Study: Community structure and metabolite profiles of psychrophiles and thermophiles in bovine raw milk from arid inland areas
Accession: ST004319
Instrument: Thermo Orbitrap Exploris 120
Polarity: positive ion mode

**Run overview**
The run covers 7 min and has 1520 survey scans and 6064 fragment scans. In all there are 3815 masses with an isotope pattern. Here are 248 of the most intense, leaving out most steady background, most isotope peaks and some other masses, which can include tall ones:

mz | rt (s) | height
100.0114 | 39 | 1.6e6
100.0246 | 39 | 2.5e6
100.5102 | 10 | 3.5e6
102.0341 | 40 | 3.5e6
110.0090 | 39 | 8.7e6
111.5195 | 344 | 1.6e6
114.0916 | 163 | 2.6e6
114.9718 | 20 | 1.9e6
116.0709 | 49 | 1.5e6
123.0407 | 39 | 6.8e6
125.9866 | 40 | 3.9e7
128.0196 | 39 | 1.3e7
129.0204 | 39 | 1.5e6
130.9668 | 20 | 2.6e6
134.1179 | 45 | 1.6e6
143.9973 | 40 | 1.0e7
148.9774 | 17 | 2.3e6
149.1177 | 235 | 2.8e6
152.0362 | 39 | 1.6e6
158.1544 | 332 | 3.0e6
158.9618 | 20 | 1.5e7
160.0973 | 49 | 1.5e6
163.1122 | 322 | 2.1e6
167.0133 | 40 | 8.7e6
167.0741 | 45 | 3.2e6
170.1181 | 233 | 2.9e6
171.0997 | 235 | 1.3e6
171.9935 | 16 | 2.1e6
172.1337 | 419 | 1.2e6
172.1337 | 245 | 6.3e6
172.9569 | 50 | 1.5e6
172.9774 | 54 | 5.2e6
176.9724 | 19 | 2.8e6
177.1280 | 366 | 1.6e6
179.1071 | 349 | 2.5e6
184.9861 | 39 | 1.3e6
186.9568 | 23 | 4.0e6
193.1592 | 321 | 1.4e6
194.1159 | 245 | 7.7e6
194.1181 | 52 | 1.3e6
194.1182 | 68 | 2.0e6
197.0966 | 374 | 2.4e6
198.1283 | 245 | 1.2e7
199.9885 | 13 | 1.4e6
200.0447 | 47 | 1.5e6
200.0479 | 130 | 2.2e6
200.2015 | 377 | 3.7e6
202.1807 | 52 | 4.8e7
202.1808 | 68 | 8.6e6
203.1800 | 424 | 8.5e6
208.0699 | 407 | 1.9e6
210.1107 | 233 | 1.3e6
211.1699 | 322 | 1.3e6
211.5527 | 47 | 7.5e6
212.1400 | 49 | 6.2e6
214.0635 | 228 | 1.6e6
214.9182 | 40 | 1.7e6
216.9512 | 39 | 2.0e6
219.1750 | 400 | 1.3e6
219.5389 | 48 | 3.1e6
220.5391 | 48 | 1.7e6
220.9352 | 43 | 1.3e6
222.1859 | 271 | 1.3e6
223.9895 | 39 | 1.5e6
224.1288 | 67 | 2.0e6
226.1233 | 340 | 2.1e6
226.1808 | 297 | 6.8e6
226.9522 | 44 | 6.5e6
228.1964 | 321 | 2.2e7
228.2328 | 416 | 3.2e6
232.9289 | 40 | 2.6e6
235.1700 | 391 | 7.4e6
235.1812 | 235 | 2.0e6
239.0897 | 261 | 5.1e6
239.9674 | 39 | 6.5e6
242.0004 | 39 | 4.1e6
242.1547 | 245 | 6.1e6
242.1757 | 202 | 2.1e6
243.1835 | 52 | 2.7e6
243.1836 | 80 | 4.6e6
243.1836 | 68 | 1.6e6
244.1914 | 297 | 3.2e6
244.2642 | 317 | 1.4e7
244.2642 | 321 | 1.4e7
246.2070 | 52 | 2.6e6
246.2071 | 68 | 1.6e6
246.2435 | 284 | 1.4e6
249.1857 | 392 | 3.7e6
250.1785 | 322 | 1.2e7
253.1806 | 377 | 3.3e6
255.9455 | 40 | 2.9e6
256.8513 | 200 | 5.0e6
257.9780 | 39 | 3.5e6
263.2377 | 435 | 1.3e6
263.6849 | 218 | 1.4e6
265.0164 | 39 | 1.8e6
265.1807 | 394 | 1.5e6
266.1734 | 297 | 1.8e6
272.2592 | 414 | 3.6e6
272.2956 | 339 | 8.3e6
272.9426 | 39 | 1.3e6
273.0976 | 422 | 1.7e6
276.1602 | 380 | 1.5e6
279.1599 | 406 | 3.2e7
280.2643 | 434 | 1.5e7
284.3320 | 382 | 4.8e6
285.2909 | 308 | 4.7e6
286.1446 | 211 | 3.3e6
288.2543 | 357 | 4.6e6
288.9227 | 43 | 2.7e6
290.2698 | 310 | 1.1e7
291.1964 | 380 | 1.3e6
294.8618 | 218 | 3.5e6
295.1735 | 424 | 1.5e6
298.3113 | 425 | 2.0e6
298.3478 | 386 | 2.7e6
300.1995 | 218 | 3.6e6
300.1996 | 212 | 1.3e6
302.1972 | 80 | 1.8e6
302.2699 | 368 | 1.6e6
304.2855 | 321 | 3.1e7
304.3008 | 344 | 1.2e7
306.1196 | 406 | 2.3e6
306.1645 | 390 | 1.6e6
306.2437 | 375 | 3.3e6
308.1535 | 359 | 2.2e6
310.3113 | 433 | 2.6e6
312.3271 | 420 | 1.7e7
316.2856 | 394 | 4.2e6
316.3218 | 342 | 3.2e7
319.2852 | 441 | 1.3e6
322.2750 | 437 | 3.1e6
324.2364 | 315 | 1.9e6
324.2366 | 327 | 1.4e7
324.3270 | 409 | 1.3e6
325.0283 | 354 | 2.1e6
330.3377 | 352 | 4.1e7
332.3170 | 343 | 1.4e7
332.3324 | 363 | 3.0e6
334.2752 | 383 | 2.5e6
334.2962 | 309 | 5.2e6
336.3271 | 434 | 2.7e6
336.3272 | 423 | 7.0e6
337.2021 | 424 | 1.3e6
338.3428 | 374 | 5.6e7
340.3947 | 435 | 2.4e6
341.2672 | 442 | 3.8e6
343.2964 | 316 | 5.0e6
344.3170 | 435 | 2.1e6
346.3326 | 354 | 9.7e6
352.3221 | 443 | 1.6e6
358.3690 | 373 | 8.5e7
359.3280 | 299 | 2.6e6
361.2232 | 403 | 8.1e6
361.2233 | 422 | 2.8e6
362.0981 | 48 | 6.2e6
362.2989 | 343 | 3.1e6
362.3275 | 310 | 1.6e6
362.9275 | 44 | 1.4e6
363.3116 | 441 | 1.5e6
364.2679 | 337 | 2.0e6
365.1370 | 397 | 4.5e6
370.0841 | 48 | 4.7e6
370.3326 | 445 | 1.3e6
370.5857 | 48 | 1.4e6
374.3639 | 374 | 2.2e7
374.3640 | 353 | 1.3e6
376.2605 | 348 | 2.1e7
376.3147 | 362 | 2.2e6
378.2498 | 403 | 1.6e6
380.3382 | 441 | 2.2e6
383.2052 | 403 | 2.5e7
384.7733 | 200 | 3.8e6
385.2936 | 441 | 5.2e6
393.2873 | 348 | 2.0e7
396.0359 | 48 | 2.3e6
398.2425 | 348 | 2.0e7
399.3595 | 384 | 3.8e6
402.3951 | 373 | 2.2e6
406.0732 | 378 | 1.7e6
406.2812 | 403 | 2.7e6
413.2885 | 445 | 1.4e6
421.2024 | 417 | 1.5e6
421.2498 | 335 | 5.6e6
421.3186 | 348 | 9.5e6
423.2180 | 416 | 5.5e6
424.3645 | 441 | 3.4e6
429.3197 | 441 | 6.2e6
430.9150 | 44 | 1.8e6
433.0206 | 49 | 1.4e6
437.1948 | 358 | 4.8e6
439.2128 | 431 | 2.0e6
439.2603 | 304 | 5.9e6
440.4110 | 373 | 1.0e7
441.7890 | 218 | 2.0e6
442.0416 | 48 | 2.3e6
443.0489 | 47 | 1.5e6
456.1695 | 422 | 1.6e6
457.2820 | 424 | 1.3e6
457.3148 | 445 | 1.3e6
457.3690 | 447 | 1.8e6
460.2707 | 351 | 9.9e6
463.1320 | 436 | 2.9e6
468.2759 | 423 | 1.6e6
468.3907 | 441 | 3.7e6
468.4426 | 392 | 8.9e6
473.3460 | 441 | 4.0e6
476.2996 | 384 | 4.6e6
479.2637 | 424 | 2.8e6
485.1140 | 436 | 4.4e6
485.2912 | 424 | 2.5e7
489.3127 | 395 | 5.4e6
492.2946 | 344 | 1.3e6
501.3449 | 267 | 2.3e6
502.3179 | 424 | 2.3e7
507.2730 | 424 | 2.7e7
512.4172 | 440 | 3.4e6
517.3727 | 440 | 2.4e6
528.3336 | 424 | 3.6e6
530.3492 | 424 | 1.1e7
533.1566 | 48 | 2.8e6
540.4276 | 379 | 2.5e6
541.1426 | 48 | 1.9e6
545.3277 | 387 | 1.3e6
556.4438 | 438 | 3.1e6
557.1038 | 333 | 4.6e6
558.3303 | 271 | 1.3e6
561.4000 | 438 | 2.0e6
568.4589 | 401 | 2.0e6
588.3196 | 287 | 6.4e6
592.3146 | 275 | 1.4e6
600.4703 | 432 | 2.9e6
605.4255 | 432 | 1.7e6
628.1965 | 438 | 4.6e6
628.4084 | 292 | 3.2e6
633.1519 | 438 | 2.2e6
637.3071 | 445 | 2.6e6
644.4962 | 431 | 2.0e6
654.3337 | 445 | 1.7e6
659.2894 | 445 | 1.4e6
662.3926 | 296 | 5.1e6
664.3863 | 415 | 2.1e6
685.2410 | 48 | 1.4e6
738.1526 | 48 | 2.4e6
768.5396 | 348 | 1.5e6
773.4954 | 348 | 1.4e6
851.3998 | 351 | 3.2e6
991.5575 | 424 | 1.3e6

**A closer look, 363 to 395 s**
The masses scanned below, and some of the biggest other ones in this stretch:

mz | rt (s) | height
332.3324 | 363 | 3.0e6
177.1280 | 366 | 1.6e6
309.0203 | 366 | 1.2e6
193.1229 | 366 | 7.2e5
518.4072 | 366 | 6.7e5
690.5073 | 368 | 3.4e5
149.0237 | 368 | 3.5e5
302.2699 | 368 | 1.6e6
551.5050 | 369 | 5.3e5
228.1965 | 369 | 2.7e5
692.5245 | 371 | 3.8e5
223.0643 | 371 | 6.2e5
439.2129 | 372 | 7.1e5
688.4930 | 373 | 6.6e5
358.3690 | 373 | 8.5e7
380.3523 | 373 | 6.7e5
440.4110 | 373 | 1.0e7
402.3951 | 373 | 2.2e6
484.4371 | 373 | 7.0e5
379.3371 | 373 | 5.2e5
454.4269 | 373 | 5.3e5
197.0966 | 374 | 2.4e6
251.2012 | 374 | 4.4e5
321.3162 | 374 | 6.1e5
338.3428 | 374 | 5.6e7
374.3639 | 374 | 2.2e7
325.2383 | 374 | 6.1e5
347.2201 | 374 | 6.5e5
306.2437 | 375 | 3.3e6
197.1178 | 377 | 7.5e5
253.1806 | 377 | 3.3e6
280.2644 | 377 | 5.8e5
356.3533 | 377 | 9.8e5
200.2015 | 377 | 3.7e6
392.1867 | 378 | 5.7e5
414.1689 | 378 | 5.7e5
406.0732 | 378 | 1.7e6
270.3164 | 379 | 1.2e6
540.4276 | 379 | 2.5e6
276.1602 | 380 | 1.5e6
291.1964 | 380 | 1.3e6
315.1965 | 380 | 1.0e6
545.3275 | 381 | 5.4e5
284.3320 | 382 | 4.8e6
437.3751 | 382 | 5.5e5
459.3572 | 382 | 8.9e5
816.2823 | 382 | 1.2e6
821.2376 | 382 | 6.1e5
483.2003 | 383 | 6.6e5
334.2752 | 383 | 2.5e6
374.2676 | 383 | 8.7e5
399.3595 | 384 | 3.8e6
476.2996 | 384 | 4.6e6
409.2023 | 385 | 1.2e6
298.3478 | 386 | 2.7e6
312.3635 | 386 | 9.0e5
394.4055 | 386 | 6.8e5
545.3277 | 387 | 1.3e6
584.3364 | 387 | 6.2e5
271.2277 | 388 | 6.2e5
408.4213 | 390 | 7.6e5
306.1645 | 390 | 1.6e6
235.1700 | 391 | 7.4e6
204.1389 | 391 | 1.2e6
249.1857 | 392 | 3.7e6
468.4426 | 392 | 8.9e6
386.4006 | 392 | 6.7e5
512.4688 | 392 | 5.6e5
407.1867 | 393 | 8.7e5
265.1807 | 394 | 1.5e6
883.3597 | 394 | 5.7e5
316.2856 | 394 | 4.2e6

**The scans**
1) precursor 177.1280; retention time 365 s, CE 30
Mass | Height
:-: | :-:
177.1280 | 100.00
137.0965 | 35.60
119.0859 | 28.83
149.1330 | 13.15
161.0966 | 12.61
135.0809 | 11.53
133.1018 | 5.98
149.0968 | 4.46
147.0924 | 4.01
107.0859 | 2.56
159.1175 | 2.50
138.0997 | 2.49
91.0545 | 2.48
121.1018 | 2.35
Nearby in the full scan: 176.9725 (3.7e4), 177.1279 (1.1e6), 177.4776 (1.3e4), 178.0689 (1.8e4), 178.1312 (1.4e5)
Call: Composition C12H17O+; not identified further.
Peak assignments:
- 177.1280 C12H17O+ precursor
- 161.0966 C11H13O+ loss of CH4
- 159.1175 C12H15+ loss of H2O
- 149.1330 C11H17+ loss of CO
- 149.0968 C10H13O+ loss of C2H4
- 137.0965 C9H13O+ loss of C3H4
- 135.0809 C9H11O+ loss of C3H6
- 133.1018 C10H13+ loss of C2H4O
- 121.1018 C9H13+ loss of C3H4O
- 119.0859 C9H11+ loss of C3H6O
- 107.0859 C8H11+ loss of C4H6O
- 91.0545 C7H7+ loss of C5H10O

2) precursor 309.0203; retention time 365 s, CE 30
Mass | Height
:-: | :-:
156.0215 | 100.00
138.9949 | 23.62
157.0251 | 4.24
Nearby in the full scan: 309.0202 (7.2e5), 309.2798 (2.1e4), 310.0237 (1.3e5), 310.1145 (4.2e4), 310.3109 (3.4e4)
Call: Formula C14H10Cl2N2O2 ([M+H]+), rings plus double bonds: 10. No structure assigned.
Peak assignments:
- 156.0215 C7H7ClNO+
- 138.9949 C7H4ClO+

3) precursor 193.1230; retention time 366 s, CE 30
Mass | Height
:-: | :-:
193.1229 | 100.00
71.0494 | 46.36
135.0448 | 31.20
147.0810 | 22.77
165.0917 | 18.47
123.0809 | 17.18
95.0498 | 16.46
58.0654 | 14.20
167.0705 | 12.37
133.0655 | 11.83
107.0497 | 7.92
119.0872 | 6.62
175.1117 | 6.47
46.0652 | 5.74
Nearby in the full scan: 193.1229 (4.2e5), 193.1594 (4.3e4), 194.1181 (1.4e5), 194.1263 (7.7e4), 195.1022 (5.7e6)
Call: Likely formula C12H16O2 ([M+H]+, ion C12H17O2+).
Peak assignments:
- 193.1229 C12H17O2+ precursor
- 175.1117 C12H15O+ loss of H2O
- 165.0917 C10H13O2+ loss of C2H4
- 147.0810 C10H11O+ loss of C2H6O
- 135.0448 C8H7O2+ loss of C4H10
- 133.0655 C9H9O+ loss of C3H8O
- 123.0809 C8H11O+ loss of C4H6O
- 107.0497 C7H7O+ loss of C5H10O
- 95.0498 C6H7O+ loss of C6H10O
- 71.0494 C4H7O+
Structure candidates for C12H16O2 [M+H]+, most likely first:
- 1-(4-ethoxyphenyl)-2-methylpropan-1-one, CCOc1ccc(C(=O)C(C)C)cc1 0.16
- 1-(4-ethoxyphenyl)butan-1-one, CCCC(=O)c1ccc(OCC)cc1 0.10
- other 0.74

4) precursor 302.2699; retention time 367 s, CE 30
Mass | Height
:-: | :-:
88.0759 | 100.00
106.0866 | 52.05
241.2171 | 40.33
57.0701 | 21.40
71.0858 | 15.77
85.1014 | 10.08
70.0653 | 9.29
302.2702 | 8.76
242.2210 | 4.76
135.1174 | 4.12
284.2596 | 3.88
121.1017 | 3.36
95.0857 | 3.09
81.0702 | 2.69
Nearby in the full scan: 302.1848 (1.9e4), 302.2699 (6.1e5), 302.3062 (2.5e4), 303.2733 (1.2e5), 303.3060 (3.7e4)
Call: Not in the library, but it fragments like Lauryl diethanolamide (CCCCCCCCCCCC(=O)N(CCO)CCO) offset by +14.0157 = +CH2. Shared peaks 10, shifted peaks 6. Formula C17H35NO3, [M+H]+. Most simply one more CH2 (methylated form or homolog), position undetermined.
Peak assignments:
- 302.2702 C17H36NO3+ precursor
- 284.2596 C17H34NO2+ loss of H2O
- 241.2171 C15H29O2+ loss of C2H7NO
- 121.1017 C9H13+
- 106.0866 C4H12NO2+
- 95.0857 C7H11+
- 88.0759 C4H10NO+
- 85.1014 C6H13+
- 81.0702 C6H9+
- 71.0858 C5H11+
- 70.0653 C4H8N+
- 57.0701 C4H9+

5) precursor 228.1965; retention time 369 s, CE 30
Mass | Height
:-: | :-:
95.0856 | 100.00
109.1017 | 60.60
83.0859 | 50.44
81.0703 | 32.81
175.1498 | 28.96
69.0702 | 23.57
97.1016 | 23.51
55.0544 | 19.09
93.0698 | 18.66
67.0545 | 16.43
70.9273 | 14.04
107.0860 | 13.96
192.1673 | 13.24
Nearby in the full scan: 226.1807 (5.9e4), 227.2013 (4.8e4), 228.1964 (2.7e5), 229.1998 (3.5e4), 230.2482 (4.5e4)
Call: Composition C13H26NO2+; not identified further.
Peak assignments:
- 109.1017 C8H13+
- 107.0860 C8H11+
- 97.1016 C7H13+
- 95.0856 C7H11+
- 93.0698 C7H9+
- 83.0859 C6H11+
- 81.0703 C6H9+
- 69.0702 C5H9+
- 67.0545 C5H7+
- 55.0544 C4H7+

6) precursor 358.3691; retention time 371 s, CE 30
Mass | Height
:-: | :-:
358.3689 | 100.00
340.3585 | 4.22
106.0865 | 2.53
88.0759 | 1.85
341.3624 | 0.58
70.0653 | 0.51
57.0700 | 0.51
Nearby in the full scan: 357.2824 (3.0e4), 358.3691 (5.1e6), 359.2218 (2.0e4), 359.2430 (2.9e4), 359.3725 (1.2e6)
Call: Composition C22H48NO2+; not identified further.
Peak assignments:
- 358.3689 C22H48NO2+ precursor
- 340.3585 C22H46NO+ loss of H2O
- 57.0700 C4H9+

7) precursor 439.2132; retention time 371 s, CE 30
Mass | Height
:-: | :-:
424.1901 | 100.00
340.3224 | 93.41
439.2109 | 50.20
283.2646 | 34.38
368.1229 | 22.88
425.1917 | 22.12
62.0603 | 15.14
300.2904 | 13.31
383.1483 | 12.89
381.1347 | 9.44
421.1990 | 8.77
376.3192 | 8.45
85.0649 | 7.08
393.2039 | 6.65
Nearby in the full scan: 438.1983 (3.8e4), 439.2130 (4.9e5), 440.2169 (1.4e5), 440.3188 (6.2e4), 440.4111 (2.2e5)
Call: Composition C26H31O6+; not identified further. This scan alone may not settle the call.

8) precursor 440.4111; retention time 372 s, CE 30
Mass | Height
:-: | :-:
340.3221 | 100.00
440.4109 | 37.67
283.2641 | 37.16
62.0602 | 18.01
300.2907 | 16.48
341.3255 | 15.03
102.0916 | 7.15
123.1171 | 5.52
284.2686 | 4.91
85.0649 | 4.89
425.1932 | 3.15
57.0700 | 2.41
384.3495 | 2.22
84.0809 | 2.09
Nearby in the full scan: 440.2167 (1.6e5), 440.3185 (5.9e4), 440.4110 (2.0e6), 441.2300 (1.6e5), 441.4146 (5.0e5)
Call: Likely formula C27H53NO3 ([M+H]+, ion C27H54NO3+). Class: Fatty Acyls.
Peak assignments:
- 440.4109 C27H54NO3+ precursor
- 340.3221 C21H42NO2+
- 300.2907 C18H38NO2+
- 283.2641 C18H35O2+
- 123.1171 C9H15+
- 102.0916 C5H12NO+
- 85.0649 C5H9O+
- 62.0602 C2H8NO+
Structure candidates for C27H53NO3 [M+H]+, most likely first:
- CCCCCCCCCCCCCCCC(=O)OCCN1C(C)(C)CC(O)CC1(C)C (in silico) 0.20
- other 0.80

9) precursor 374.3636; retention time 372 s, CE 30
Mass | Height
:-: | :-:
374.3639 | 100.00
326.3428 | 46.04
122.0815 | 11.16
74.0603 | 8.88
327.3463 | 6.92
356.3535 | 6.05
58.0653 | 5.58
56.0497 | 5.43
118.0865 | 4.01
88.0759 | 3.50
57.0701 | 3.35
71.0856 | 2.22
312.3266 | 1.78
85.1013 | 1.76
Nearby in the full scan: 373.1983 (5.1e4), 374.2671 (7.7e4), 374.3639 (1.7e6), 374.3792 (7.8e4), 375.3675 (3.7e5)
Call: Composition C22H48NO3+; not identified further. Class: Organonitrogen compounds.
Peak assignments:
- 374.3639 C22H48NO3+ precursor
- 356.3535 C22H46NO2+ loss of H2O
- 326.3428 C21H44NO+ loss of CH4O2
- 122.0815 C4H12NO3+
- 118.0865 C5H12NO2+
- 88.0759 C4H10NO+
- 74.0603 C3H8NO+
- 71.0856 C5H11+
- 58.0653 C3H8N+
- 57.0701 C4H9+
- 56.0497 C3H6N+

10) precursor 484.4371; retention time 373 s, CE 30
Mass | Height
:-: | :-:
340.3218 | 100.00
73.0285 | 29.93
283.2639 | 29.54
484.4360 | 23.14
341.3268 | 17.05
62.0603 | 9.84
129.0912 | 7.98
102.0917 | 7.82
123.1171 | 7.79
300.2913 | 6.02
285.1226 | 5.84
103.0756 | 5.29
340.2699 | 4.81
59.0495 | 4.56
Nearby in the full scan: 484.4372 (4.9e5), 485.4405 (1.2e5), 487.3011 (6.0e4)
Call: Ion formula probably C29H58NO4+.
Peak assignments:
- 484.4360 C29H58NO4+ precursor
- 340.3218 C21H42NO2+
- 300.2913 C18H38NO2+
- 283.2639 C18H35O2+
- 129.0912 C7H13O2+
- 123.1171 C9H15+
- 103.0756 C5H11O2+
- 102.0917 C5H12NO+
- 73.0285 C3H5O2+
- 62.0603 C2H8NO+
- 59.0495 C3H7O+

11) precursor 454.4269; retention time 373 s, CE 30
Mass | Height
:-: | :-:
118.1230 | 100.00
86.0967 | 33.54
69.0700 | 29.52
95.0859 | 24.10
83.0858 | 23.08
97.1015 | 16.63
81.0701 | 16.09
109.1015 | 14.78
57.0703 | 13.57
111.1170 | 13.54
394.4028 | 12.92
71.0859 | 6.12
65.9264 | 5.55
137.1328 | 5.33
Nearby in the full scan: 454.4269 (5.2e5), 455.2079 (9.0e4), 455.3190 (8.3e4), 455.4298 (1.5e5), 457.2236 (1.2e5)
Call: Ion formula probably C28H56NO3+.
Peak assignments:
- 137.1328 C10H17+
- 118.1230 C6H16NO+
- 111.1170 C8H15+
- 109.1015 C8H13+
- 97.1015 C7H13+
- 95.0859 C7H11+
- 86.0967 C5H12N+
- 83.0858 C6H11+
- 81.0701 C6H9+
- 71.0859 C5H11+
- 69.0700 C5H9+
- 57.0703 C4H9+
Structure candidates for C28H55NO3 [M+H]+, most likely first:
- 2-(docosanoylamino)-4-methylpentanoic acid, CCCCCCCCCCCCCCCCCCCCCC(=O)NC(CC(C)C)C(=O)O 0.13
- N-hexacosanoyl-glycine, CCCCCCCCCCCCCCCCCCCCCCCCCC(=O)NCC(=O)O 0.05
- other 0.82

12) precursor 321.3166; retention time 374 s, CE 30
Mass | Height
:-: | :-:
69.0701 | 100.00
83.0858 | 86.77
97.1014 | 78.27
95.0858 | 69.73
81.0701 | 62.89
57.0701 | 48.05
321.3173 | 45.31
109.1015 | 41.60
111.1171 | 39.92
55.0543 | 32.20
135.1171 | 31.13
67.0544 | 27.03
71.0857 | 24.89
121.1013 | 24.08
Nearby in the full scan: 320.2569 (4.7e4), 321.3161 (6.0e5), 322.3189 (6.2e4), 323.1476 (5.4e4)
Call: Composition C22H41O+; not identified further. Class: Fatty Acyls.
Peak assignments:
- 321.3173 C22H41O+ precursor
- 135.1171 C10H15+
- 121.1013 C9H13+
- 111.1171 C8H15+
- 109.1015 C8H13+
- 97.1014 C7H13+
- 95.0858 C7H11+
- 83.0858 C6H11+
- 81.0701 C6H9+
- 71.0857 C5H11+
- 69.0701 C5H9+
- 67.0544 C5H7+
- 57.0701 C4H9+
- 55.0543 C4H7+

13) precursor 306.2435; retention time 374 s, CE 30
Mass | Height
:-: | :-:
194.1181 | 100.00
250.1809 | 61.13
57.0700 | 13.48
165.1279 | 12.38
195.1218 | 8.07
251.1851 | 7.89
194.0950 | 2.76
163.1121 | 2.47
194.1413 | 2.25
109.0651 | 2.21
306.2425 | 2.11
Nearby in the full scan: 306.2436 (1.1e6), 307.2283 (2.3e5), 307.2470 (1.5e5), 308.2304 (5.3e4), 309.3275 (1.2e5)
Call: Composition C19H32NO2+; not identified further. Class: Benzene and substituted derivatives.
Peak assignments:
- 306.2425 C19H32NO2+ precursor
- 250.1809 C15H24NO2+ loss of C4H8
- 194.1181 C11H16NO2+
- 165.1279 C11H17O+
- 57.0700 C4H9+

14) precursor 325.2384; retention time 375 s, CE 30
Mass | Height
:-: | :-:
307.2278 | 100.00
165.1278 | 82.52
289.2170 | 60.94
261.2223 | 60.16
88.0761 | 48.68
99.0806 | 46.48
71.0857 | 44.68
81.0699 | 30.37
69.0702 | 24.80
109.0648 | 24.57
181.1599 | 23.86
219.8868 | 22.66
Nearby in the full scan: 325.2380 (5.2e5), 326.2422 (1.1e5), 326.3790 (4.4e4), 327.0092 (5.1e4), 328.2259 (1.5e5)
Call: Likely formula C19H32O4 ([M+H]+, ion C19H33O4+).
Peak assignments:
- 307.2278 C19H31O3+ loss of H2O
- 289.2170 C19H29O2+ loss of 2 H2O
- 261.2223 C18H29O+ loss of CH2O2 + H2O
- 181.1599 C12H21O+
- 165.1278 C11H17O+
- 109.0648 C7H9O+
- 99.0806 C6H11O+
- 81.0699 C6H9+
- 71.0857 C5H11+
- 69.0702 C5H9+

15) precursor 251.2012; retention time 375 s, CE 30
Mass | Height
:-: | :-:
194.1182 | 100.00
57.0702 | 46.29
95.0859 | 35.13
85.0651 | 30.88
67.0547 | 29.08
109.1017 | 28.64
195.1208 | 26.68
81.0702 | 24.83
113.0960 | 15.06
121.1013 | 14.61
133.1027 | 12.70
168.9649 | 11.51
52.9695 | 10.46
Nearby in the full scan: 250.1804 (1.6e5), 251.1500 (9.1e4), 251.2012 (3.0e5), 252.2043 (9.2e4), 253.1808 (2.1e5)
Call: Ion formula probably C16H27O2+.
Peak assignments:
- 121.1013 C9H13+
- 113.0960 C7H13O+
- 109.1017 C8H13+
- 95.0859 C7H11+
- 85.0651 C5H9O+
- 81.0702 C6H9+
- 67.0547 C5H7+
- 57.0702 C4H9+
Structure candidates for C16H26O2 [M+H]+, most likely first:
- COC1(C2=CCC(CO)=CC2)CCC(C)C1(C)C 0.05
- CC1=CC(C)C2(COC3(CCCC3)OC2)C(C)C1 0.04
- Methyl isodrimeninol, COC1OCC2=CCC3C(C)(C)CCCC3(C)C21 0.04
- other 0.87

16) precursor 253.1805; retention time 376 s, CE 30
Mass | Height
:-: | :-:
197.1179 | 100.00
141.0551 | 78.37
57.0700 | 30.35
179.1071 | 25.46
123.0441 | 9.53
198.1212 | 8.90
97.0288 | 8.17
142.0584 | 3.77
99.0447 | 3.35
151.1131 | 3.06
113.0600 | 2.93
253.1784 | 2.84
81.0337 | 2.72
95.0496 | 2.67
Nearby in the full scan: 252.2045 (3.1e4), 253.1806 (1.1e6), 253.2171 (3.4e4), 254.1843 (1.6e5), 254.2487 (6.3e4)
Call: Composition C15H25O3+; not identified further.
Peak assignments:
- 253.1784 C15H25O3+ precursor
- 197.1179 C11H17O3+ loss of C4H8
- 179.1071 C11H15O2+ loss of C4H10O
- 141.0551 C7H9O3+
- 123.0441 C7H7O2+
- 97.0288 C5H5O2+
- 57.0700 C4H9+

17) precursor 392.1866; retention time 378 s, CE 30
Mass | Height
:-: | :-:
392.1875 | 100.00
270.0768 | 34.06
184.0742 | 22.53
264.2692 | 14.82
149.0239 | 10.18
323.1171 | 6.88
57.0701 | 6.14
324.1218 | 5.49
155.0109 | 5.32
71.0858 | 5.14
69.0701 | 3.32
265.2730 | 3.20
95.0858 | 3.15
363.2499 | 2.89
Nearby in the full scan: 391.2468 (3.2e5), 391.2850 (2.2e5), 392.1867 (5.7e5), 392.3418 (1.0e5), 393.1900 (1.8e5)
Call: By mass alone: 95.0858 C7H11+, 71.0858 C5H11+, 69.0701 C5H9+, 57.0701 C4H9+.

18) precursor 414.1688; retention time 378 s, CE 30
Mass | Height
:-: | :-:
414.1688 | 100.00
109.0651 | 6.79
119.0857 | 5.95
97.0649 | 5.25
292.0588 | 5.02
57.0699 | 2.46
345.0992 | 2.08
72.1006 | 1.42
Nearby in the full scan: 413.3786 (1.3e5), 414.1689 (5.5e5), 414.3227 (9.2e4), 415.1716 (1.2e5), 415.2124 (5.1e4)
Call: By mass alone: 119.0857 C9H11+, 109.0651 C7H9O+, 97.0649 C6H9O+, 57.0699 C4H9+. Candidate ion formulas, none certain: C24H25NNaO4+, score 0.25.

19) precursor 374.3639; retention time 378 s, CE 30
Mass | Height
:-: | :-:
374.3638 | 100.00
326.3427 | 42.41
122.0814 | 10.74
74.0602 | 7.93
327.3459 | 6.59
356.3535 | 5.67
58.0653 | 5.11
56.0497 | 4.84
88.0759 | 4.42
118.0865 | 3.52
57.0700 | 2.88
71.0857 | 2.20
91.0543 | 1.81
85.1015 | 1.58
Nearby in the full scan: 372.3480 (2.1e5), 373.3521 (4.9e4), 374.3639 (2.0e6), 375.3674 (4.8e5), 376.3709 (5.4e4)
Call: Composition C22H48NO3+; not identified further. Class: Organonitrogen compounds.
Peak assignments:
- 374.3638 C22H48NO3+ precursor
- 356.3535 C22H46NO2+ loss of H2O
- 326.3427 C21H44NO+ loss of CH4O2
- 122.0814 C4H12NO3+
- 118.0865 C5H12NO2+
- 91.0543 C7H7+
- 88.0759 C4H10NO+
- 74.0602 C3H8NO+
- 71.0857 C5H11+
- 58.0653 C3H8N+
- 57.0700 C4H9+
- 56.0497 C3H6N+

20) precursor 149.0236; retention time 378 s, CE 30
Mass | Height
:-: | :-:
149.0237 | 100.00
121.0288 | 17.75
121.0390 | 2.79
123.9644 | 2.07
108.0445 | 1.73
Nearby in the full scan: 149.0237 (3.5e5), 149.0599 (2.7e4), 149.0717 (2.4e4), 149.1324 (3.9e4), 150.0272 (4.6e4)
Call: Composition C8H5O3+; not identified further. May be an in-source fragment.
Peak assignments:
- 149.0237 C8H5O3+ precursor
- 121.0288 C7H5O2+ loss of CO

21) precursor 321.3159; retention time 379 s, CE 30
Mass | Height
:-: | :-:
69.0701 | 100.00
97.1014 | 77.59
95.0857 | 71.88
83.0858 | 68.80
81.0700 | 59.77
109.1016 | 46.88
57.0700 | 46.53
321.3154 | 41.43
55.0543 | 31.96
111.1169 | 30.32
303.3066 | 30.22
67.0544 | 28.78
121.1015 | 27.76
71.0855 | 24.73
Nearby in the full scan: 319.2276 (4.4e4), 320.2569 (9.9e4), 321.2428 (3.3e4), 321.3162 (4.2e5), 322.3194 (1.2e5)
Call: Composition C22H41O+; not identified further. Class: Fatty Acyls.
Peak assignments:
- 321.3154 C22H41O+ precursor
- 121.1015 C9H13+
- 111.1169 C8H15+
- 109.1016 C8H13+
- 97.1014 C7H13+
- 95.0857 C7H11+
- 83.0858 C6H11+
- 81.0700 C6H9+
- 71.0855 C5H11+
- 69.0701 C5H9+
- 67.0544 C5H7+
- 57.0700 C4H9+
- 55.0543 C4H7+

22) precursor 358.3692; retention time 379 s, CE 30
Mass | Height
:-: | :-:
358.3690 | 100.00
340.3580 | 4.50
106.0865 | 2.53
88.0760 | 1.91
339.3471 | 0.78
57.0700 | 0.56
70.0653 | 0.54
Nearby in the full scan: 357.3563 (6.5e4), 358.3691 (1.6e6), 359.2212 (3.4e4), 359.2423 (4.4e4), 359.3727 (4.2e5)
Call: Composition C22H48NO2+; not identified further.
Peak assignments:
- 358.3690 C22H48NO2+ precursor
- 340.3580 C22H46NO+ loss of H2O
- 57.0700 C4H9+

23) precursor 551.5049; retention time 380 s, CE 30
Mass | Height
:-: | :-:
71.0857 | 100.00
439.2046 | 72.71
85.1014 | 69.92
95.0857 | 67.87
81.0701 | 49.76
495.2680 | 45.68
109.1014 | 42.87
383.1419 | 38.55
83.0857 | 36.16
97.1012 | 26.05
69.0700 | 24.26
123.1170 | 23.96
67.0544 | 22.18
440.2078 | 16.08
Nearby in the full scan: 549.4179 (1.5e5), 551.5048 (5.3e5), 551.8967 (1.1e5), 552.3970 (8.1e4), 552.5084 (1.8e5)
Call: Composition C35H67O4+; not identified further. Class: Glycerolipids.
Peak assignments:
- 123.1170 C9H15+
- 109.1014 C8H13+
- 97.1012 C7H13+
- 95.0857 C7H11+
- 85.1014 C6H13+
- 83.0857 C6H11+
- 81.0701 C6H9+
- 71.0857 C5H11+
- 69.0700 C5H9+
- 67.0544 C5H7+

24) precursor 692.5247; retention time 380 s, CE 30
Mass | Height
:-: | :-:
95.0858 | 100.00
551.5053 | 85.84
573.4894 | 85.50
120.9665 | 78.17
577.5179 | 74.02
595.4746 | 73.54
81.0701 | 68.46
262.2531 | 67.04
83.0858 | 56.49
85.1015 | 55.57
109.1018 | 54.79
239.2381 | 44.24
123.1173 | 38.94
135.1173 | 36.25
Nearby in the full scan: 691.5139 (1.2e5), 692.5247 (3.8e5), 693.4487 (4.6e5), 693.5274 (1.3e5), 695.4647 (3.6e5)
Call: Composition C37H75NO8P+; not identified further. Class: Glycerophospholipids.
Peak assignments:
- 595.4746 C35H66NO4P+•
- 551.5053 C35H67O4+
- 262.2531 C18H32N+
- 239.2381 C16H31O+
- 135.1173 C10H15+
- 123.1173 C9H15+
- 109.1018 C8H13+
- 95.0858 C7H11+
- 85.1015 C6H13+
- 83.0858 C6H11+
- 81.0701 C6H9+

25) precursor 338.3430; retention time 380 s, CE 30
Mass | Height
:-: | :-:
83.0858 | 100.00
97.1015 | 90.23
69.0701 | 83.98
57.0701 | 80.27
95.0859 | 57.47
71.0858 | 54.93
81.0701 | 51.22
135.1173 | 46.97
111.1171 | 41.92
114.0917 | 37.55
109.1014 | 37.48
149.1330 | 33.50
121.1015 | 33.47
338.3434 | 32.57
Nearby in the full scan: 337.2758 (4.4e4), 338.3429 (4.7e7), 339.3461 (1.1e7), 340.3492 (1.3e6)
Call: Composition C22H44NO+; not identified further. Class: Fatty Acyls.
Peak assignments:
- 338.3434 C22H44NO+ precursor
- 149.1330 C11H17+
- 135.1173 C10H15+
- 121.1015 C9H13+
- 114.0917 C6H12NO+
- 111.1171 C8H15+
- 109.1014 C8H13+
- 97.1015 C7H13+
- 95.0859 C7H11+
- 83.0858 C6H11+
- 81.0701 C6H9+
- 71.0858 C5H11+
- 69.0701 C5H9+
- 57.0701 C4H9+

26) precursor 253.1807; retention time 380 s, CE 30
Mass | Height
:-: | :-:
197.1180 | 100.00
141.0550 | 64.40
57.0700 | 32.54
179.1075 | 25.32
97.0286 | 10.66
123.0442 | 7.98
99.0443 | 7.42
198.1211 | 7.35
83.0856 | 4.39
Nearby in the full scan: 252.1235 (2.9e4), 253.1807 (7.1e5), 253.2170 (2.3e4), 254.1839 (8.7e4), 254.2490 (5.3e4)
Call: Likely formula C15H24O3 ([M+H]+, ion C15H25O3+).
Peak assignments:
- 197.1180 C11H17O3+ loss of C4H8
- 179.1075 C11H15O2+ loss of C4H10O
- 141.0550 C7H9O3+
- 123.0442 C7H7O2+
- 99.0443 C5H7O2+
- 97.0286 C5H5O2+
- 83.0856 C6H11+
- 57.0700 C4H9+
Structure candidates for C15H24O3 [M+H]+, most likely first:
- 5,7-ditert-butyl-8-oxabicyclo[3.2.1]octane-3,6-dione, CC(C)(C)C1C(=O)C2(C(C)(C)C)CC(=O)CC1O2 0.09
- CC(C)(C)CC(=O)C=CC=CC(=O)OC(C)(C)C (in silico) 0.04
- other 0.87

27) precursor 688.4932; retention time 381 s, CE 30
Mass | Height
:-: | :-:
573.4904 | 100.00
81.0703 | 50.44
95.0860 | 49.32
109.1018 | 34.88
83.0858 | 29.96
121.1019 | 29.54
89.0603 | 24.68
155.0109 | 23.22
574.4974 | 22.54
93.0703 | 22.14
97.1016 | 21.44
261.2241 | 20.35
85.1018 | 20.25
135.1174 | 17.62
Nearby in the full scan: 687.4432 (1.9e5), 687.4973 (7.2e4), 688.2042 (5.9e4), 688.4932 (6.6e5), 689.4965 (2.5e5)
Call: Composition C37H71NO8P+; not identified further. Class: Glycerophospholipids.
Peak assignments:
- 574.4974 C33H69NO4P+
- 155.0109 C3H8O5P+
- 135.1174 C10H15+
- 121.1019 C9H13+
- 109.1018 C8H13+
- 97.1016 C7H13+
- 95.0860 C7H11+
- 93.0703 C7H9+
- 85.1018 C6H13+
- 83.0858 C6H11+
- 81.0703 C6H9+

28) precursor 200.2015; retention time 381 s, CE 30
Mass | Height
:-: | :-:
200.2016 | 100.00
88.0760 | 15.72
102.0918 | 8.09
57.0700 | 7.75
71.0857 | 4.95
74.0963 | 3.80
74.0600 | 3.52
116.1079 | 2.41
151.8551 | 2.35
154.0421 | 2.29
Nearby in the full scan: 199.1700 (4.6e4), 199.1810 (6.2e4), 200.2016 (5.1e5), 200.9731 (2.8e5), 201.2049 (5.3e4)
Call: Likely formula C12H25NO ([M+H]+, ion C12H26NO+). Class: Fatty Acyls.
Peak assignments:
- 200.2016 C12H26NO+ precursor
- 116.1079 C6H14NO+ loss of C6H12
- 102.0918 C5H12NO+ loss of C7H14
- 88.0760 C4H10NO+
- 74.0963 C4H12N+
- 74.0600 C3H8NO+
- 71.0857 C5H11+
- 57.0700 C4H9+
Structure candidates for C12H25NO [M+H]+, most likely first:
- Dodecanamide, CCCCCCCCCCCC(N)=O 0.38
- N,N-Dimethyldecanamide, CCCCCCCCCC(=O)N(C)C 0.06
- other 0.56

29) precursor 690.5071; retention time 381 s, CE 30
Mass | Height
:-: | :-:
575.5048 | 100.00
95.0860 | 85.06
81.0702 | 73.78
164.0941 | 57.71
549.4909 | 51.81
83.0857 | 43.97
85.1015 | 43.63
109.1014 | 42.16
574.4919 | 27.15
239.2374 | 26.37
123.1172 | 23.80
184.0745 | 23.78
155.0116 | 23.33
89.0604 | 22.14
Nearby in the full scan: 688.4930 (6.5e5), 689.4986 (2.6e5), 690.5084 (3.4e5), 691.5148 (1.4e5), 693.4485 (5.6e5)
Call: Composition C37H73NO8P+; not identified further. Class: Glycerophospholipids.
Peak assignments:
- 549.4909 C35H65O4+
- 239.2374 C16H31O+
- 184.0745 C5H15NO4P+
- 155.0116 C3H8O5P+
- 123.1172 C9H15+
- 109.1014 C8H13+
- 95.0860 C7H11+
- 85.1015 C6H13+
- 83.0857 C6H11+
- 81.0702 C6H9+

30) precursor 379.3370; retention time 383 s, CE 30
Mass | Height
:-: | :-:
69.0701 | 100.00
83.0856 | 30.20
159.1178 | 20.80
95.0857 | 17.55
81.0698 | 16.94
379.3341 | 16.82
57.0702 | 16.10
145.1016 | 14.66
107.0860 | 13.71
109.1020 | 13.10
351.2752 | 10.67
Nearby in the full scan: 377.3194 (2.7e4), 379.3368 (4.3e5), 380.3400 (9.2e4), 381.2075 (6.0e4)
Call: Composition C28H43+; not identified further. Class: Steroids and steroid derivatives.
Peak assignments:
- 379.3341 C28H43+ precursor
- 159.1178 C12H15+
- 145.1016 C11H13+
- 109.1020 C8H13+
- 107.0860 C8H11+
- 95.0857 C7H11+
- 83.0856 C6H11+
- 81.0698 C6H9+
- 69.0701 C5H9+
- 57.0702 C4H9+

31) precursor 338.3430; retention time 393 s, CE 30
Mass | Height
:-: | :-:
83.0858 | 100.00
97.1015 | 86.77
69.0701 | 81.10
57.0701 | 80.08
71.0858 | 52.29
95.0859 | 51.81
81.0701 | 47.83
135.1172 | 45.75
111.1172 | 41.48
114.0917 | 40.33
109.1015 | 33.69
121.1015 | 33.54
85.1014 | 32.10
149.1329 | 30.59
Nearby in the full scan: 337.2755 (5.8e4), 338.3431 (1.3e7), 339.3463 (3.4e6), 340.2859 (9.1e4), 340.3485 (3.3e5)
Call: Likely formula C22H43NO ([M+H]+, ion C22H44NO+). Class: Fatty Acyls.
Peak assignments:
- 149.1329 C11H17+
- 135.1172 C10H15+
- 121.1015 C9H13+
- 114.0917 C6H12NO+
- 111.1172 C8H15+
- 109.1015 C8H13+
- 97.1015 C7H13+
- 95.0859 C7H11+
- 85.1014 C6H13+
- 83.0858 C6H11+
- 81.0701 C6H9+
- 71.0858 C5H11+
- 69.0701 C5H9+
- 57.0701 C4H9+

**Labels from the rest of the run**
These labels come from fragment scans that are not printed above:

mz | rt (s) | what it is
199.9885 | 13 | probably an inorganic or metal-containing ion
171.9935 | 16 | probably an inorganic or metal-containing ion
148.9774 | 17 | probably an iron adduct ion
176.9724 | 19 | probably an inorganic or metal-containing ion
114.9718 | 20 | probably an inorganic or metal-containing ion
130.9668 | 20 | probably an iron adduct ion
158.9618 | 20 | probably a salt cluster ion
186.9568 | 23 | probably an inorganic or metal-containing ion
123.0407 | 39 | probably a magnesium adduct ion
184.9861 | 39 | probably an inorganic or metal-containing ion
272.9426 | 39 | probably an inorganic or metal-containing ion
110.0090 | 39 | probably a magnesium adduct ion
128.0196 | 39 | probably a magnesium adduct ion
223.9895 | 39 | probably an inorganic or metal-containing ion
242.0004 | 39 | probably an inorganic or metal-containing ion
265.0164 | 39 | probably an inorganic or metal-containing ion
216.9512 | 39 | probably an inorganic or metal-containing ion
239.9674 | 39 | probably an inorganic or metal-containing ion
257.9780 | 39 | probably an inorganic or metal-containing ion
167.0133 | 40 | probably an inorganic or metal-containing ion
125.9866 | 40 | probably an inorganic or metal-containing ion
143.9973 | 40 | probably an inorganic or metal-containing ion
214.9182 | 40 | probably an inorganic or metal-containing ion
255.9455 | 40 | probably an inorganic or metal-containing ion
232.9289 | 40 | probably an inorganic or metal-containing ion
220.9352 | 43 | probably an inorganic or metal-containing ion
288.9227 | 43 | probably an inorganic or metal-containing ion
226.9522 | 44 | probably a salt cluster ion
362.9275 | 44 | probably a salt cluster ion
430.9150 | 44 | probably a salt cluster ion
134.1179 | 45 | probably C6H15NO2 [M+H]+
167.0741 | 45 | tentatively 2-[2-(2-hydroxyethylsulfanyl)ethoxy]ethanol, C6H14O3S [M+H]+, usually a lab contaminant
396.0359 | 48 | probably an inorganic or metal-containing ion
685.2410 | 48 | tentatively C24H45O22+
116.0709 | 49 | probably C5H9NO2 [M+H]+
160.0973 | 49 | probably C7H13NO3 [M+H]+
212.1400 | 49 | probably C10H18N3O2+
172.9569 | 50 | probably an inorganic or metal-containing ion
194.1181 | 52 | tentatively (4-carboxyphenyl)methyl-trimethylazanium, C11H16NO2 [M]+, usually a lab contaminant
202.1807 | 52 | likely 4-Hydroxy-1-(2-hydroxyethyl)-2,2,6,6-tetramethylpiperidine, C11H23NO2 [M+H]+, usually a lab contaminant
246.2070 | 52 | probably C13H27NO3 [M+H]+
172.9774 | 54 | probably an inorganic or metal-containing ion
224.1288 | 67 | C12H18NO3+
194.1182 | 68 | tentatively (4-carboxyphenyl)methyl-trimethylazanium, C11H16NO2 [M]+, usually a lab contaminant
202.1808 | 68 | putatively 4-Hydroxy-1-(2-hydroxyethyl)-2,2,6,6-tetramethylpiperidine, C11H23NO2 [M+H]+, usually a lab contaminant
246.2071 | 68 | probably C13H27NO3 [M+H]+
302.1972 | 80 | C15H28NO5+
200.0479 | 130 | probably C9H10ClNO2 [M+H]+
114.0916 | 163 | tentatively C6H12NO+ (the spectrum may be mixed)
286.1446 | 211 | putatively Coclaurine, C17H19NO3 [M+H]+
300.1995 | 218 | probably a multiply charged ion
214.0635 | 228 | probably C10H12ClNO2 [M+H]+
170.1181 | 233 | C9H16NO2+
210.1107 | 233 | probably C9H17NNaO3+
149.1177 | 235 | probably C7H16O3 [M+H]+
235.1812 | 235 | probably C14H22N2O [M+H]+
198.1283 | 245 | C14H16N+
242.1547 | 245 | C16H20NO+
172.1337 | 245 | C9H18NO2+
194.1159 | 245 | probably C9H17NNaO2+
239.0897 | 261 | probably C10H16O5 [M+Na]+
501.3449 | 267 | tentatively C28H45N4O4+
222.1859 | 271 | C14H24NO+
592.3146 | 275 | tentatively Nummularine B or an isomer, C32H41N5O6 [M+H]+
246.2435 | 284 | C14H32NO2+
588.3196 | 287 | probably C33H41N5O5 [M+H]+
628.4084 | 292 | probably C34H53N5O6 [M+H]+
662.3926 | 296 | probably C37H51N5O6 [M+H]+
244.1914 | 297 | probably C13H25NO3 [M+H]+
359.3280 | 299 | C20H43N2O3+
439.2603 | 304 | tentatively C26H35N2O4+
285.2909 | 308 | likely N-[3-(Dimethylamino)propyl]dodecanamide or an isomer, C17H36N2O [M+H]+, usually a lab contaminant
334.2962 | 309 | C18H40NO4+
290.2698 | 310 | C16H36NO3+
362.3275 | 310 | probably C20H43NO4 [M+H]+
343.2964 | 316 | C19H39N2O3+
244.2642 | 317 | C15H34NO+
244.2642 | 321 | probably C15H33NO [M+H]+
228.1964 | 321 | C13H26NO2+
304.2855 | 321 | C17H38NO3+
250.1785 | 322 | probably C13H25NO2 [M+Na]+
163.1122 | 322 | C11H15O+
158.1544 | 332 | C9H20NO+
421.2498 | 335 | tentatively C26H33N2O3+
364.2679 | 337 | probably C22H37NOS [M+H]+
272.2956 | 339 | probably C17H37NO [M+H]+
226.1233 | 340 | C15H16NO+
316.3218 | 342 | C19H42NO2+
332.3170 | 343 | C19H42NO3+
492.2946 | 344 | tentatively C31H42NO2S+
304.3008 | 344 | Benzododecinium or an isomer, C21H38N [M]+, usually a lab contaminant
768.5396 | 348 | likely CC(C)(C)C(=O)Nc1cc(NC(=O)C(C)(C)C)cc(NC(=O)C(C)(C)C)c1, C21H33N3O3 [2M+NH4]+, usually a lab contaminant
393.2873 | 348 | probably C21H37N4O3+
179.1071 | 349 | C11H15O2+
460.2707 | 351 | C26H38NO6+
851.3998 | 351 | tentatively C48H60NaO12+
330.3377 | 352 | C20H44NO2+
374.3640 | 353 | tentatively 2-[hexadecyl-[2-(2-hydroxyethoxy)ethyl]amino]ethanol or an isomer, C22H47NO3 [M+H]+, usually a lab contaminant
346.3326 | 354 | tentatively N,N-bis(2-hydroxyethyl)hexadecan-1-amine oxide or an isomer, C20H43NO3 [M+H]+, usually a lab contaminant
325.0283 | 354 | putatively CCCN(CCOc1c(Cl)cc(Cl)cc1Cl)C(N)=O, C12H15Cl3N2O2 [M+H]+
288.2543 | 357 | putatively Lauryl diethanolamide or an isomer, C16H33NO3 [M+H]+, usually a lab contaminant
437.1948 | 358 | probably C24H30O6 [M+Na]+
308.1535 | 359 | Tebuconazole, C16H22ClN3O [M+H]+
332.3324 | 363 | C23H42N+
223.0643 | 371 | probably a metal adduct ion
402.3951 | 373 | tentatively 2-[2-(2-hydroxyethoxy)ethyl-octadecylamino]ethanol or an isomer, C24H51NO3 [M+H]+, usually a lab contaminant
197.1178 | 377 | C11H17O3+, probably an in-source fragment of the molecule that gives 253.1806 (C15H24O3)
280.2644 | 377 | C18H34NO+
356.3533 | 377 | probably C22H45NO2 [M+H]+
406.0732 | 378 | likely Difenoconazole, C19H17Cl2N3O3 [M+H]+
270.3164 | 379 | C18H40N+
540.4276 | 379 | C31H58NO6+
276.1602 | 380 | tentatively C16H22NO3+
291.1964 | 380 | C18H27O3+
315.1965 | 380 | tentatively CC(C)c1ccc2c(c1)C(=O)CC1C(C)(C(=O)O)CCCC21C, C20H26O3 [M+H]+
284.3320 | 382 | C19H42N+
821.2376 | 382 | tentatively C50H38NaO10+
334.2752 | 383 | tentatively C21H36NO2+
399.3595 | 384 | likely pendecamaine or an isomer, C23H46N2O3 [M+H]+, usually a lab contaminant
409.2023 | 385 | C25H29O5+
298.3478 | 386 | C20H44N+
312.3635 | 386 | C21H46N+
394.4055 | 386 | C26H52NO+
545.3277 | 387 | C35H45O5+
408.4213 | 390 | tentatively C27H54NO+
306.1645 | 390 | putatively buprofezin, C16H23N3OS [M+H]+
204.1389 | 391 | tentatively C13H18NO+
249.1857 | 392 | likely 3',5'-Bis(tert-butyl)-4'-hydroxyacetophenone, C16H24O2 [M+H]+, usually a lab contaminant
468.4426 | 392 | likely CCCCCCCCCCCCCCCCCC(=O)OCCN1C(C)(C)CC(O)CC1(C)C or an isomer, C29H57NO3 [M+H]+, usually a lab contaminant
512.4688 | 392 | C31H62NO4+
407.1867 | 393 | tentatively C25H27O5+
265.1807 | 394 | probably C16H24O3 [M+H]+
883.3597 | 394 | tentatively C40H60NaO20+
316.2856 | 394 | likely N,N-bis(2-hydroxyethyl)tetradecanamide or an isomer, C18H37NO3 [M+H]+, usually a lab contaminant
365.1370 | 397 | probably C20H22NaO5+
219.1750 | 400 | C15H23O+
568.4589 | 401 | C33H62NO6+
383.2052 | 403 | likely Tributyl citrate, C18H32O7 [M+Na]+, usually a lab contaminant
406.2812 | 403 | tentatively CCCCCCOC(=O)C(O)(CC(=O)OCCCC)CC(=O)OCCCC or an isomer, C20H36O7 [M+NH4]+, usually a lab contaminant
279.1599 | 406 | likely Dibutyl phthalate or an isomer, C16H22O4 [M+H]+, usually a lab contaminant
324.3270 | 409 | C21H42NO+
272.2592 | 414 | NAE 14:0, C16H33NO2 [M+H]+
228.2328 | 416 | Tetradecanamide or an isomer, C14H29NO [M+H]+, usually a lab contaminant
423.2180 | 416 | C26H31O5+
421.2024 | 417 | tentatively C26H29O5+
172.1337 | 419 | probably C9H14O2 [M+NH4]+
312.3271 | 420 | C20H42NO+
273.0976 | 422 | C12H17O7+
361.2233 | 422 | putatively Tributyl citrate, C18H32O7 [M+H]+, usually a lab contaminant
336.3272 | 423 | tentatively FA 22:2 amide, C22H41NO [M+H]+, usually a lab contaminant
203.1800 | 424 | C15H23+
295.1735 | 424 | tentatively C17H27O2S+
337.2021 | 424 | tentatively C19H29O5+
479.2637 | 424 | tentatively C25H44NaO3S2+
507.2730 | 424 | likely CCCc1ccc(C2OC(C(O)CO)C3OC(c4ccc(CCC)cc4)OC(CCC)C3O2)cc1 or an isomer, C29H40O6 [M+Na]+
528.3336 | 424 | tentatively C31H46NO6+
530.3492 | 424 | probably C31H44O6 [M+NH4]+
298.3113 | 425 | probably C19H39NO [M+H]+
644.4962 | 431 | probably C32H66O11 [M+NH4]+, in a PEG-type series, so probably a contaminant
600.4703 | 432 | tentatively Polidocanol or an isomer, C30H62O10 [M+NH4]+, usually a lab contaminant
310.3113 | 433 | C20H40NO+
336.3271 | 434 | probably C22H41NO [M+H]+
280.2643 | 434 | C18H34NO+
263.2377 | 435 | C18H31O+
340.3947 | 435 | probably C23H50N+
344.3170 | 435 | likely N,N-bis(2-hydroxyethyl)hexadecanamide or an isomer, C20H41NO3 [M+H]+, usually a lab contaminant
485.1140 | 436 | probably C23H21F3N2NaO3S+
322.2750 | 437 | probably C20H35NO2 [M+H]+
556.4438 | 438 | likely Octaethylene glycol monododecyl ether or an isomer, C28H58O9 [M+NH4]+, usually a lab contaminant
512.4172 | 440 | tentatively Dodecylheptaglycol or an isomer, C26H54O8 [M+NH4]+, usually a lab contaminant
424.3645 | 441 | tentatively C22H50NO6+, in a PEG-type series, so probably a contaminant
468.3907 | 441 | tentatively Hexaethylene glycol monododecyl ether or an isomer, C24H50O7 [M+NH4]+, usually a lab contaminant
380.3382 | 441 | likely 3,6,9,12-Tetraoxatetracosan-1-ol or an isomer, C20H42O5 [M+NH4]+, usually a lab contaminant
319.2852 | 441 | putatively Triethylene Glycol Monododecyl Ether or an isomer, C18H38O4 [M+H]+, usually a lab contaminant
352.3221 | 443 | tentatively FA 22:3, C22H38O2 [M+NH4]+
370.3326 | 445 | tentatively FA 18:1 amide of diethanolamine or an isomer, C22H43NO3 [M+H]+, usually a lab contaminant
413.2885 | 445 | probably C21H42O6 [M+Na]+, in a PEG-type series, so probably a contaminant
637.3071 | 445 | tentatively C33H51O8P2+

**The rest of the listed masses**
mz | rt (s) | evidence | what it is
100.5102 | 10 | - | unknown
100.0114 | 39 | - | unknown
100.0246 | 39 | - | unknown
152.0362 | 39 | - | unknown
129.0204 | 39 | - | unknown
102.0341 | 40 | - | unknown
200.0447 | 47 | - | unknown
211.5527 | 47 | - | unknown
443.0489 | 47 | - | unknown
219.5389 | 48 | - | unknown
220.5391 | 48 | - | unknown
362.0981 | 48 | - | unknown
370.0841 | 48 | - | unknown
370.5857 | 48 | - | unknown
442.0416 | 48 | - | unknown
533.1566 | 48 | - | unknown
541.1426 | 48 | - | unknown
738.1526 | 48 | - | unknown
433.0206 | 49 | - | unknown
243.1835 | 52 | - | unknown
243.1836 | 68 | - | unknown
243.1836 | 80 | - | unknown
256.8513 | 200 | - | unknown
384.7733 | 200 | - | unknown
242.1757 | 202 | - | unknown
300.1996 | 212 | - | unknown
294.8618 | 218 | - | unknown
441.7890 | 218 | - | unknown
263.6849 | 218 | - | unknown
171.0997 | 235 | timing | probably [M+Na]+ of the molecule that gives 149.1177 (C7H16O3)
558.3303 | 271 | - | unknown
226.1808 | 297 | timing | probably [M+H-H2O]+ of the molecule that gives 244.1914 (C13H25NO3)
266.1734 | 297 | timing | probably [M+Na]+ of the molecule that gives 244.1914 (C13H25NO3)
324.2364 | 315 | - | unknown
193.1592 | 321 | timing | probably [M+H-H2O]+ of the molecule that gives 228.1964 (C13H22O2)
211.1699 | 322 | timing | probably [M+H]+ of the molecule that gives 228.1964 (C13H22O2)
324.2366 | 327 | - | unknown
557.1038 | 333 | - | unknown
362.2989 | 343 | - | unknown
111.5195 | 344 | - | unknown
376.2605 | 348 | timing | probably [M+H]+ of the molecule that gives 768.5396 (C21H33N3O3), usually a lab contaminant
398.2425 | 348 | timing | probably [M+Na]+ of the molecule that gives 393.2873 (C21H33N3O3)
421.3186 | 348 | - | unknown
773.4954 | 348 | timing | probably [2M+Na]+ of the molecule that gives 768.5396 (C21H33N3O3), usually a lab contaminant
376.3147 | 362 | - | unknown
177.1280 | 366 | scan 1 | C12H17O+
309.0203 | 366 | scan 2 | probably C14H10Cl2N2O2 [M+H]+
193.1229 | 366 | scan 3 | probably C12H16O2 [M+H]+
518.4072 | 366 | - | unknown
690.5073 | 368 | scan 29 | C37H73NO8P+
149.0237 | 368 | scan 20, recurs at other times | C8H5O3+ (perhaps background, or a peak's tail)
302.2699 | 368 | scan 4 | probably C17H35NO3 [M+H]+
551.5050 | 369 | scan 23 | C35H67O4+
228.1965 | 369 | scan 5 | C13H26NO2+
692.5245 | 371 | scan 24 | C37H75NO8P+
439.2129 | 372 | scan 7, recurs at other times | probably C26H31O6+ (perhaps background, or a peak's tail)
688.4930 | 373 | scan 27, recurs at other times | C37H71NO8P+ (perhaps background, or a peak's tail)
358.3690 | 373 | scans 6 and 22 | C22H48NO2+
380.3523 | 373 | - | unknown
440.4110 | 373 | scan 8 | probably C27H53NO3 [M+H]+
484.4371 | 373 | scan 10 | tentatively C29H58NO4+
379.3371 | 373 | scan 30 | C28H43+
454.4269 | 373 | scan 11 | tentatively C28H56NO3+
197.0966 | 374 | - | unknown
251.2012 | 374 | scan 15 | tentatively C16H27O2+
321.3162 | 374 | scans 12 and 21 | C22H41O+
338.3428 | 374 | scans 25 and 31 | probably C22H43NO [M+H]+
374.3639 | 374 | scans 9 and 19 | C22H48NO3+
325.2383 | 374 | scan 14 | probably C19H32O4 [M+H]+
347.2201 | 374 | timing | probably [M+Na]+ of the molecule that gives 325.2383 (C19H32O4)
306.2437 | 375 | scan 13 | C19H32NO2+
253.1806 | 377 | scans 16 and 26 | probably C15H24O3 [M+H]+
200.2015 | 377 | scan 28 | probably C12H25NO [M+H]+
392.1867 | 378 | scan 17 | unknown
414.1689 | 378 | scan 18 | unknown
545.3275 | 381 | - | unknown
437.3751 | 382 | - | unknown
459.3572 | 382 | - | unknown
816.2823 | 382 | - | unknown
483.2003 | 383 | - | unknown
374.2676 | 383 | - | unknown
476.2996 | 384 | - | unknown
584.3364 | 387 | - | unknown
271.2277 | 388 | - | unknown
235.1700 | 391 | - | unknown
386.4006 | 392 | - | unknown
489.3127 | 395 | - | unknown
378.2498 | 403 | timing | probably [M+NH4]+ of the molecule that gives 383.2052 (likely Tributyl citrate), usually a lab contaminant
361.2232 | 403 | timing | probably [M+H]+ of the molecule that gives 383.2052 (likely Tributyl citrate), usually a lab contaminant
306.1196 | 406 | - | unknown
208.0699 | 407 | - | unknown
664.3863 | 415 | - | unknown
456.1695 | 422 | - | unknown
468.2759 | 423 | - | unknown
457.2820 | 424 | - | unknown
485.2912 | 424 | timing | probably [M+H]+ of the molecule that gives 507.2730 (C29H40O6)
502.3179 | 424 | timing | probably [M+NH4]+ of the molecule that gives 507.2730 (C29H40O6)
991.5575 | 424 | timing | probably [2M+Na]+ of the molecule that gives 507.2730 (C29H40O6)
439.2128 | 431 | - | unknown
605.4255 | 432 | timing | probably [M+Na]+ of the molecule that gives 600.4703 (tentatively Polidocanol or an isomer), usually a lab contaminant
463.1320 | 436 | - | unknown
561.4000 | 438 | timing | probably [M+Na]+ of the molecule that gives 556.4438 (likely Octaethylene glycol monododecyl ether or an isomer), usually a lab contaminant
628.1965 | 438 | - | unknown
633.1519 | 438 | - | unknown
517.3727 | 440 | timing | probably [M+Na]+ of the molecule that gives 512.4172 (tentatively Dodecylheptaglycol or an isomer), usually a lab contaminant
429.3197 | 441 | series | probably an ethoxylated polymer, in a series with steps of C2H4O
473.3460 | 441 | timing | probably [M+Na]+ of the molecule that gives 468.3907 (tentatively Hexaethylene glycol monododecyl ether or an isomer), usually a lab contaminant
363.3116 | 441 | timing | probably [M+H]+ of the molecule that gives 380.3382 (likely 3,6,9,12-Tetraoxatetracosan-1-ol or an isomer), usually a lab contaminant
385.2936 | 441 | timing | probably [M+Na]+ of the molecule that gives 380.3382 (likely 3,6,9,12-Tetraoxatetracosan-1-ol or an isomer), usually a lab contaminant
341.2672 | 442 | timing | probably [M+Na]+ of the molecule that gives 319.2852 (putatively Triethylene Glycol Monododecyl Ether or an isomer), usually a lab contaminant
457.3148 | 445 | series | probably an ethoxylated polymer, in a series with steps of C2H4O
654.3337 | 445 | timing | probably [M+NH4]+ of the molecule that gives 637.3071 (tentatively C33H50O8P2)
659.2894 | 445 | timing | probably [M+Na]+ of the molecule that gives 637.3071 (tentatively C33H50O8P2)
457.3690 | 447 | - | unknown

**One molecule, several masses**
- At 235 s, 2 masses probably come from one molecule, C7H16O3: 149.1177 [M+H]+ and 171.0997 [M+Na]+.
- At 297 s, 3 masses probably come from one molecule, C13H25NO3: 244.1914 [M+H]+, 266.1734 [M+Na]+ and 226.1808 [M+H-H2O]+.
- At 321 s, 3 masses probably come from one molecule, C13H22O2: 228.1964 [M+NH4]+, 211.1699 [M+H]+ and 193.1592 [M+H-H2O]+.
- At 348 s, 3 masses probably come from one molecule, likely CC(C)(C)C(=O)Nc1cc(NC(=O)C(C)(C)C)cc(NC(=O)C(C)(C)C)c1 (C21H33N3O3), usually a lab contaminant: 768.5396 [2M+NH4]+, 376.2605 [M+H]+ and 773.4954 [2M+Na]+.
- At 348 s, 2 masses probably come from one molecule, C21H33N3O3: 393.2873 [M+NH4]+ and 398.2425 [M+Na]+.
- At 374 s, 2 masses probably come from one molecule, C19H32O4: 325.2383 [M+H]+ and 347.2201 [M+Na]+.
- At 377 s, 2 masses probably come from one molecule, C15H24O3: 253.1806 [M+H]+ and 197.1178 fragment.
- At 403 s, 3 masses probably come from one molecule, likely Tributyl citrate (C18H32O7), usually a lab contaminant: 383.2052 [M+Na]+, 361.2232 [M+H]+ and 378.2498 [M+NH4]+.
- At 424 s, 4 masses probably come from one molecule, likely CCCc1ccc(C2OC(C(O)CO)C3OC(c4ccc(CCC)cc4)OC(CCC)C3O2)cc1 or an isomer (C29H40O6): 507.2730 [M+Na]+, 485.2912 [M+H]+, 502.3179 [M+NH4]+ and 991.5575 [2M+Na]+.
- At 432 s, 2 masses probably come from one molecule, tentatively Polidocanol or an isomer (C30H62O10), usually a lab contaminant: 600.4703 [M+NH4]+ and 605.4255 [M+Na]+.
- At 438 s, 2 masses probably come from one molecule, likely Octaethylene glycol monododecyl ether or an isomer (C28H58O9), usually a lab contaminant: 556.4438 [M+NH4]+ and 561.4000 [M+Na]+.
- At 440 s, 2 masses probably come from one molecule, tentatively Dodecylheptaglycol or an isomer (C26H54O8), usually a lab contaminant: 512.4172 [M+NH4]+ and 517.3727 [M+Na]+.
- At 441 s, 2 masses probably come from one molecule, tentatively Hexaethylene glycol monododecyl ether or an isomer (C24H50O7), usually a lab contaminant: 468.3907 [M+NH4]+ and 473.3460 [M+Na]+.
- At 441 s, 3 masses probably come from one molecule, likely 3,6,9,12-Tetraoxatetracosan-1-ol or an isomer (C20H42O5), usually a lab contaminant: 380.3382 [M+NH4]+, 363.3116 [M+H]+ and 385.2936 [M+Na]+.
- At 441 s, 2 masses probably come from one molecule, putatively Triethylene Glycol Monododecyl Ether or an isomer (C18H38O4), usually a lab contaminant: 319.2852 [M+H]+ and 341.2672 [M+Na]+.
- At 445 s, 3 masses probably come from one molecule, C33H50O8P2: 637.3071 [M+H]+, 659.2894 [M+Na]+ and 654.3337 [M+NH4]+.